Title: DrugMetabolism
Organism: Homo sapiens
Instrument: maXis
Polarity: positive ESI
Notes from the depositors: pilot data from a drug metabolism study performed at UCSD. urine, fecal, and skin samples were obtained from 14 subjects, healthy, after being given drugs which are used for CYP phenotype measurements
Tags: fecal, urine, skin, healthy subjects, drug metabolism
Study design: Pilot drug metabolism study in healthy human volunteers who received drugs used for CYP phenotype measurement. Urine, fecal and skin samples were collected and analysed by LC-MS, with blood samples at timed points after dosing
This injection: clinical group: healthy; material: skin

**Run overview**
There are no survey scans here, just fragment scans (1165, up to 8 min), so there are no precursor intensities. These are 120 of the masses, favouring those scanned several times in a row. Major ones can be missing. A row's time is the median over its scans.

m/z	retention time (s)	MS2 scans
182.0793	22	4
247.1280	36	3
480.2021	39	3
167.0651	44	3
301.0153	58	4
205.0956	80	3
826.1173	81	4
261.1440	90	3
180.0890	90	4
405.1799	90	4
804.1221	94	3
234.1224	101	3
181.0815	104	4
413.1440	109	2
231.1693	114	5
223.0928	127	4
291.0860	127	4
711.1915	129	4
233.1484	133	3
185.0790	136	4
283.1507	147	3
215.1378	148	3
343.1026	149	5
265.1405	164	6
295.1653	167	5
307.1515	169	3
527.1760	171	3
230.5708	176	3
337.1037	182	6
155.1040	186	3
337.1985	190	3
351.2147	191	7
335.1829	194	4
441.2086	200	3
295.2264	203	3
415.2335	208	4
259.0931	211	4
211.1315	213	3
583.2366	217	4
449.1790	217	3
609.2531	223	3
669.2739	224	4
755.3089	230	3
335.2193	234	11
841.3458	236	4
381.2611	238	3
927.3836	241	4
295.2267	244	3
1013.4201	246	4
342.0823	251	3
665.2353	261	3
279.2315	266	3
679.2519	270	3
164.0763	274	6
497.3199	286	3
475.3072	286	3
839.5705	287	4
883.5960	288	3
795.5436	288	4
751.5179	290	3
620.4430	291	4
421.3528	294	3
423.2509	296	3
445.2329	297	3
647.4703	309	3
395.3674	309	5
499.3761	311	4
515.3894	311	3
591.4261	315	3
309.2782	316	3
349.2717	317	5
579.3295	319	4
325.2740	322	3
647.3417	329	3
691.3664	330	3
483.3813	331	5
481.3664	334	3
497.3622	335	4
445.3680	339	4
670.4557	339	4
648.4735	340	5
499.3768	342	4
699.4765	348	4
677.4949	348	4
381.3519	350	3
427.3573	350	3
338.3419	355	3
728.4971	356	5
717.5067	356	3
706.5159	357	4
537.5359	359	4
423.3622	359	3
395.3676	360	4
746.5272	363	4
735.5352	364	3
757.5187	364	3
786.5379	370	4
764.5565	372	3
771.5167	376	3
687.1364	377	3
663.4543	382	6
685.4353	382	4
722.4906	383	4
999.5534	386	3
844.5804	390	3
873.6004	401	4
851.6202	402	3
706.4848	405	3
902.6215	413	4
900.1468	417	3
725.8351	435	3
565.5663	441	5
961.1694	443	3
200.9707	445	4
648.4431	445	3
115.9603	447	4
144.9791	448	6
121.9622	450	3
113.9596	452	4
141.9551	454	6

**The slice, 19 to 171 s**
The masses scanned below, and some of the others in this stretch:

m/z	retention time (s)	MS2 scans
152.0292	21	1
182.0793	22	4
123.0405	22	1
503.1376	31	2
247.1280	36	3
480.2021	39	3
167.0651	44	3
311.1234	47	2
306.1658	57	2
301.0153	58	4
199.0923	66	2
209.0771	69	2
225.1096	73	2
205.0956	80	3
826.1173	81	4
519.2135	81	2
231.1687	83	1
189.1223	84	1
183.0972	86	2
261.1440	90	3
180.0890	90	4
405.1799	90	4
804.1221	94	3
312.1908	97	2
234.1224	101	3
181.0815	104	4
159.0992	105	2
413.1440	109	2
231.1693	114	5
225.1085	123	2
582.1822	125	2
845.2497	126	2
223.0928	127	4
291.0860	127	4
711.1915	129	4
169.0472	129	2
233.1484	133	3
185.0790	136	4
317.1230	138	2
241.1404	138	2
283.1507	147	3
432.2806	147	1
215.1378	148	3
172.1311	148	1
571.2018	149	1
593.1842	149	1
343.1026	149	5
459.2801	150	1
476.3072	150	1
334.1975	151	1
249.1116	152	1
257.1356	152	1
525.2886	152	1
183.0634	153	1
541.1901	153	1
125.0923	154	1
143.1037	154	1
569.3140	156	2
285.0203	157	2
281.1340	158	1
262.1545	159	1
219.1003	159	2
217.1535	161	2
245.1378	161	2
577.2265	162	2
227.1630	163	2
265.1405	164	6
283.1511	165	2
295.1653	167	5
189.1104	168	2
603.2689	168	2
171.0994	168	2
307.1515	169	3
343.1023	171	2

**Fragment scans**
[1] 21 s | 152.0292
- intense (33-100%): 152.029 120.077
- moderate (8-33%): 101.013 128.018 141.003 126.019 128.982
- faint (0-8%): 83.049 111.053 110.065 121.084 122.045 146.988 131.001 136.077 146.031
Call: Unassigned.

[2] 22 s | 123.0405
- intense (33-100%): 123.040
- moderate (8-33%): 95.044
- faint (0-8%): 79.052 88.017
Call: Best ion formula, uncertain: C2H7N2O4+.

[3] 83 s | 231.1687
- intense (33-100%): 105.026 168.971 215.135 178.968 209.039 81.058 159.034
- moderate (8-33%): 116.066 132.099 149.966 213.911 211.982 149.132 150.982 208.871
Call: Best ion formula, uncertain: C11H23N2O3+. This scan alone may not settle the call. Much of the strong signal is not assigned to this ion.

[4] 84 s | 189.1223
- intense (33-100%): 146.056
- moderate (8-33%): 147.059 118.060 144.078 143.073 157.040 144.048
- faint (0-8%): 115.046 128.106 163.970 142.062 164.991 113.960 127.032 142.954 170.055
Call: C8H17N2O3+; most likely C8H16N2O3 as [M+H]+. No structure assigned.

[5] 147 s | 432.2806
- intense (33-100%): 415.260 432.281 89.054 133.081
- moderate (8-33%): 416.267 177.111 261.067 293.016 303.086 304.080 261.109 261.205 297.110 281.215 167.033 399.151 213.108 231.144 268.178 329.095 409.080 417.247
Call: Best ion formula, uncertain: C18H42NO10+. Another ion of the same compound would help confirm this.

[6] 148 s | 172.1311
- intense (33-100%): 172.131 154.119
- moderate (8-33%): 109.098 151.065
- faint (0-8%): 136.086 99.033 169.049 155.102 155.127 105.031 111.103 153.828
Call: Composition C9H18NO2+; not identified further. This scan alone may not settle the call.

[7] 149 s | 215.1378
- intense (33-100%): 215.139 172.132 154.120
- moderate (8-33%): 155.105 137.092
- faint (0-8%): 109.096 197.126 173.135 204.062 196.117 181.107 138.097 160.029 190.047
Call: Tentatively Dethiobiotin, CC1NC(=O)NC1CCCCCC(=O)O (C10H18N2O3, [M+H]+). This scan alone may not settle the call.
Structure candidates for C10H18N2O3 [M+H]+, most likely first:
  Dethiobiotin, CC1NC(=O)NC1CCCCCC(=O)O (69%)
  not listed (31%)
Annotated peaks:
  215.139: C10H19N2O3+ precursor
  197.126: C10H17N2O2+ loss of H2O
  172.132: C9H18NO2+ loss of HNCO
  155.105: C9H15O2+ loss of CH4N2O
  137.092: C4H13N2O3+ loss of C6H6

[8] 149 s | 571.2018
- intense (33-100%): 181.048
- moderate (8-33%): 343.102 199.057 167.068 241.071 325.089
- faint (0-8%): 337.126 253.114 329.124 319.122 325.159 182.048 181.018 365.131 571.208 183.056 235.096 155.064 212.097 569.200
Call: C26H35O14+; most likely C26H34O14 as [M+H]+. No structure assigned. This scan alone may not settle the call.
Annotated peaks:
  343.102: C15H19O9+
  337.126: C17H21O7+
  329.124: C15H21O8+
  325.159: C24H21O+
  325.089: C15H17O8+
  319.122: C10H23O11+
  241.071: C11H13O6+
  181.048: C9H9O4+
  167.068: C9H11O3+

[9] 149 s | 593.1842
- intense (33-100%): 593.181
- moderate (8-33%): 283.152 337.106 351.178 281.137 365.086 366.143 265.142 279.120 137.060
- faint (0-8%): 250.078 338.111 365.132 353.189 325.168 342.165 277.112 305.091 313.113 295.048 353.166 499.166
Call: Comes out with scan 8, and the two masses fit one molecule, C26H34O14, as [M+H]+ there and [M+Na]+ here. The ion is then C26H34NaO14+.
Annotated peaks:
  593.181: C26H34NaO14+ precursor
  365.132: C20H22NaO5+
  313.113: C11H21O10+
  137.060: C8H9O2+

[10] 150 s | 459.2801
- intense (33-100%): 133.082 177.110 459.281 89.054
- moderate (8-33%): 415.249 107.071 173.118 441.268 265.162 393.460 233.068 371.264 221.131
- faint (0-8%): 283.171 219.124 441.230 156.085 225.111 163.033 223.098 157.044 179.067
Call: Composition C20H43O11+; not identified further. This scan alone may not settle the call.

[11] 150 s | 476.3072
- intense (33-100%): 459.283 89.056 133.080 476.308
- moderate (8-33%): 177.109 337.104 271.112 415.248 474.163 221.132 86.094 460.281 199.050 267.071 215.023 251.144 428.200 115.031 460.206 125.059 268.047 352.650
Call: Tentatively decaethylene glycol, OCCOCCOCCOCCOCCOCCOCCOCCOCCOCCO (C20H42O11, [M+NH4]+). Much of the strong signal is not assigned to this ion.

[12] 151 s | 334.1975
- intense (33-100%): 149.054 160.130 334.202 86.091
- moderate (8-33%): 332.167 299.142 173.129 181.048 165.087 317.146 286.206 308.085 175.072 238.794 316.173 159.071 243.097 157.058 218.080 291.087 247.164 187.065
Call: Composition C14H28N3O6+; not identified further. This scan alone may not settle the call.

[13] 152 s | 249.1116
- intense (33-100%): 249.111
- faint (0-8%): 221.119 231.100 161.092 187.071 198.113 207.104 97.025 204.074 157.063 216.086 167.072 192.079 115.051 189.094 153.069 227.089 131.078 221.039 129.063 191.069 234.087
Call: Composition C14H17O4+; not identified further. This scan alone may not settle the call.

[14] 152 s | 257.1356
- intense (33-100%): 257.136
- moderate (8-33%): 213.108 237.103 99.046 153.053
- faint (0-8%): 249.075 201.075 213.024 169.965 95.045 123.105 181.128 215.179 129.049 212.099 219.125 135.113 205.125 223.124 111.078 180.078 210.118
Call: Neutral losses: C6H10O4 to 111.078.

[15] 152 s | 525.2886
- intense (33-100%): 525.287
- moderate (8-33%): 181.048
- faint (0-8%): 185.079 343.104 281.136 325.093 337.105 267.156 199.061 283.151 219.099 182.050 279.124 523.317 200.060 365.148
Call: Likely undecaethylene glycol, OCCOCCOCCOCCOCCOCCOCCOCCOCCOCCOCCO (C22H46O12, [M+Na]+). Class: Organooxygen compounds. Another ion of the same compound would help confirm this.
Annotated peaks:
  525.287: C22H46NaO12+ precursor
  279.124: C15H19O5+
  199.061: C9H11O5+

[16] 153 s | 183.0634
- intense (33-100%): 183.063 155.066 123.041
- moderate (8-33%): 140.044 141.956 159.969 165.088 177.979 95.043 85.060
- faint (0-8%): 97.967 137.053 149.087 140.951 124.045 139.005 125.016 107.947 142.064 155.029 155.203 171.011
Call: Best ion formula, uncertain: C9H11O4+. This scan alone may not settle the call.

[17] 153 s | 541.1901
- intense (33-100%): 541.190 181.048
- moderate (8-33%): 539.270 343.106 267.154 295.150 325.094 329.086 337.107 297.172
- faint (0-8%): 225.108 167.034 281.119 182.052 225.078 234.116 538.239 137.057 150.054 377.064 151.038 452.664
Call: Best ion formula, uncertain: C23H34NaO13+. Another ion of the same compound would help confirm this.
Annotated peaks:
  541.190: C23H34NaO13+ precursor
  377.064: C12H18NaO12+
  297.172: C16H25O5+
  267.154: C13H24NaO4+
  225.108: C10H18NaO4+
  167.034: C8H7O4+
  151.038: C8H7O3+
  137.057: C6H10NaO2+

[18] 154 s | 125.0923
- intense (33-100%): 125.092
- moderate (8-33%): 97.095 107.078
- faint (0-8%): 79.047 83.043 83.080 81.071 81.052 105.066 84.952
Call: Best ion formula, uncertain: C6H14NaO+. This scan alone may not settle the call.

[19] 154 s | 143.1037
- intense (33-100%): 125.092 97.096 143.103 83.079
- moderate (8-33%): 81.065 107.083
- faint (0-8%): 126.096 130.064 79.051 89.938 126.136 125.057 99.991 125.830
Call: Neutral losses: H2O to 125.092, 2 H2O to 107.083.

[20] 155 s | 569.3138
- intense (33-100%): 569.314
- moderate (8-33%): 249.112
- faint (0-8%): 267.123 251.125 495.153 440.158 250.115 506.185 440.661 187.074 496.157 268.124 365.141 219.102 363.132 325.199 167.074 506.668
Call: Likely dodecaethylene glycol, OCCOCCOCCOCCOCCOCCOCCOCCOCCOCCOCCOCCO (C24H50O13, [M+Na]+). Another ion of the same compound would help confirm this.
Annotated peaks:
  569.314: C24H50NaO13+ precursor
  365.141: C13H26NaO10+
  267.123: C14H19O5+
  249.112: C14H17O4+
  219.102: C13H15O3+

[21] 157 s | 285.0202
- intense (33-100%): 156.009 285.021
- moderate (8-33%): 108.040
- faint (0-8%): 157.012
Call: Likely Sulfachloropyridazine, Nc1ccc(S(=O)(=O)Nc2ccc(Cl)nn2)cc1 (C10H9ClN4O2S, [M+H]+).
Structure candidates for C10H9ClN4O2S [M+H]+, most likely first:
  Sulfachloropyridazine, Nc1ccc(S(=O)(=O)Nc2ccc(Cl)nn2)cc1 (89%)
  Sulfaclozine, Nc1ccc(S(=O)(=O)Nc2cncc(Cl)n2)cc1 (4%)
  not listed (7%)

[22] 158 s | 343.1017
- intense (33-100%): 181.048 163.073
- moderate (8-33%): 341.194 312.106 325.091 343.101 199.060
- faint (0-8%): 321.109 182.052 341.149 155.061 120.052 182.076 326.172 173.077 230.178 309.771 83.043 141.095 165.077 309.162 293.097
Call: Composition C15H19O9+; not identified further. This scan alone may not settle the call.
Structure candidates for C15H20O10 [M+H-H2O]+, most likely first:
  COc1cc(C(=O)OCC2OC(O)C(O)C(O)C2O)cc(OC)c1O (27%)
  Benzoic acid + 1O, 2MeO, O-Hex, COc1cc(C(=O)OC2OC(CO)C(O)C(O)C2O)cc(OC)c1O (6%)
  not listed (67%)
Annotated peaks:
  343.101: C15H19O9+ precursor
  325.091: C15H17O8+ loss of H2O
  199.060: C9H11O5+
  181.048: C9H9O4+
  163.073: C10H11O2+

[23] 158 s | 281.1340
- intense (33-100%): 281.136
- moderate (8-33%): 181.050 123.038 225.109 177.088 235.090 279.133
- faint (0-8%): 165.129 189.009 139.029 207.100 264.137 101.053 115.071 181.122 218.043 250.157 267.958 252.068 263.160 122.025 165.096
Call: Neutral losses: C2H6O to 235.090.

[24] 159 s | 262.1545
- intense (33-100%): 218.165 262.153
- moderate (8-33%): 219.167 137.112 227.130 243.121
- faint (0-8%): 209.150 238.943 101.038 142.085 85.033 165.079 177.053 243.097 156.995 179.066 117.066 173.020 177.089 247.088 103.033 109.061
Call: Neutral losses: CO2 to 218.165. Candidate ion formulas, none certain: C14H20N3O2+, score 0.19.

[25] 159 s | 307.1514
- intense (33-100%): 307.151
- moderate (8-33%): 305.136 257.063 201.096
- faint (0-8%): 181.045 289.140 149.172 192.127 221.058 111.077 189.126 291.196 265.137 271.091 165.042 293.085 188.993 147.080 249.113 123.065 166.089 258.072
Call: Best ion formula, uncertain: C17H23O5+. This scan alone may not settle the call.

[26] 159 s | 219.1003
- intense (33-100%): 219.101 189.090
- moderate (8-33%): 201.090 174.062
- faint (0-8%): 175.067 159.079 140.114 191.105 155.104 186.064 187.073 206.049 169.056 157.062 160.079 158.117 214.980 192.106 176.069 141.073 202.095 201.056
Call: Best ion formula, uncertain: C13H15O3+.
Structure candidates for C13H16O4 [M+H-H2O]+, most likely first:
  CC(=O)c1ccc2c(c1)C(O)C(C(C)(C)O)O2 (11%)
  not listed (89%)
Annotated peaks:
  219.101: C13H15O3+ precursor
  201.090: C13H13O2+ loss of H2O
  191.105: C12H15O2+ loss of CO
  189.090: C12H13O2+ loss of CH2O
  187.073: C12H11O2+ loss of CH4O
  159.079: C11H11O+ loss of C2H4O2

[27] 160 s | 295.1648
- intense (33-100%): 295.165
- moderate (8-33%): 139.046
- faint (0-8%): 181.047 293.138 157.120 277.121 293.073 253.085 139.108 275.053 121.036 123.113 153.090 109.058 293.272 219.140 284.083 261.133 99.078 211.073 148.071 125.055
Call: Best ion formula, uncertain: C15H23N2O4+. This scan alone may not settle the call.

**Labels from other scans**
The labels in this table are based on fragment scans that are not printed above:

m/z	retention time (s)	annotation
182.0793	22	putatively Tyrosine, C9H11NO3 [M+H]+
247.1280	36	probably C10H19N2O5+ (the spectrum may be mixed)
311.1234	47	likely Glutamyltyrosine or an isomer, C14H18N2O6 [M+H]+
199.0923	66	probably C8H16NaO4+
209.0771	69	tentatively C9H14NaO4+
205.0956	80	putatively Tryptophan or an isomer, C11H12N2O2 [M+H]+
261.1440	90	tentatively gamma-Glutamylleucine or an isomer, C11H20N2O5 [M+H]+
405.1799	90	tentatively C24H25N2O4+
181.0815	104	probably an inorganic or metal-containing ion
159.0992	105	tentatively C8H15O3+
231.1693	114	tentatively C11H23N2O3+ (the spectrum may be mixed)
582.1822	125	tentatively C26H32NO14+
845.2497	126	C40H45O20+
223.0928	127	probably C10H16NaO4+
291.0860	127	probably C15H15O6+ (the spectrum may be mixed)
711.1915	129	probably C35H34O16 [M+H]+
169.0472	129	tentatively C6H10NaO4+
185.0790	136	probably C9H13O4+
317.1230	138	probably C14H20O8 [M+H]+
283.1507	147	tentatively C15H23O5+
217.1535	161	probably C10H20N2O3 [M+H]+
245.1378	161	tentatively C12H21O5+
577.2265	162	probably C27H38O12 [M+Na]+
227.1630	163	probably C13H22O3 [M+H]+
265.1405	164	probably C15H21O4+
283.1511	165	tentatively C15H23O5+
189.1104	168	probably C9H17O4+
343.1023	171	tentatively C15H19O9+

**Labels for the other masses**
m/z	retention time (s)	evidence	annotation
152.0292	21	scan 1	no label
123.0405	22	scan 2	tentatively C2H7N2O4+
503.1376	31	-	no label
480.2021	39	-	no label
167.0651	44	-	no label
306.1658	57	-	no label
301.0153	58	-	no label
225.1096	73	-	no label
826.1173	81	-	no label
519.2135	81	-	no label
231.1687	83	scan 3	tentatively C11H23N2O3+ (the spectrum may be mixed)
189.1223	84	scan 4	probably C8H16N2O3 [M+H]+
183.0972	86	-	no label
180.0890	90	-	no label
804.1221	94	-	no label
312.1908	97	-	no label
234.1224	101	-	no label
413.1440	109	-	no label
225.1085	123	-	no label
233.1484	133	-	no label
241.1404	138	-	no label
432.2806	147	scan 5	tentatively C18H42NO10+
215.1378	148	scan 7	tentatively Dethiobiotin, C10H18N2O3 [M+H]+
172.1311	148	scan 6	probably C9H18NO2+
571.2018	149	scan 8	probably C26H34O14 [M+H]+
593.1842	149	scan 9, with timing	probably [M+Na]+ of the molecule that gives 571.2018 (C26H34O14)
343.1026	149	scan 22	probably C15H19O9+
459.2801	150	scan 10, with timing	probably [M+H]+ of the molecule that gives 476.3072 (tentatively decaethylene glycol), usually a lab contaminant
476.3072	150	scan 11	tentatively decaethylene glycol, C20H42O11 [M+NH4]+ (the spectrum may be mixed), usually a lab contaminant
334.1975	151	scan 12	probably C14H28N3O6+
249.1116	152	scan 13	probably C14H17O4+
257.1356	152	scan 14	no label
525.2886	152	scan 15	likely undecaethylene glycol, C22H46O12 [M+Na]+, usually a lab contaminant
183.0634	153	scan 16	tentatively C9H11O4+
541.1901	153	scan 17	tentatively C23H34NaO13+
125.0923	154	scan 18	tentatively C6H14NaO+
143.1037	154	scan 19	no label
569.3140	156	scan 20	likely dodecaethylene glycol, C24H50O13 [M+Na]+, usually a lab contaminant
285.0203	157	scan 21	likely Sulfachloropyridazine, C10H9ClN4O2S [M+H]+, often an added standard
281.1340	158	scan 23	no label
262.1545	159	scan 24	no label
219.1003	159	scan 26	tentatively C13H15O3+
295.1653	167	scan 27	tentatively C15H23N2O4+
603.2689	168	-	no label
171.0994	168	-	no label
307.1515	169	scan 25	tentatively C17H23O5+

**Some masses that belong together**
- At 149 s, 2 masses probably come from one molecule, C26H34O14: 571.2018 [M+H]+ and 593.1842 [M+Na]+.
- At 150 s, 2 masses probably come from one molecule, tentatively decaethylene glycol (C20H42O11), usually a lab contaminant: 476.3072 [M+NH4]+ and 459.2801 [M+H]+.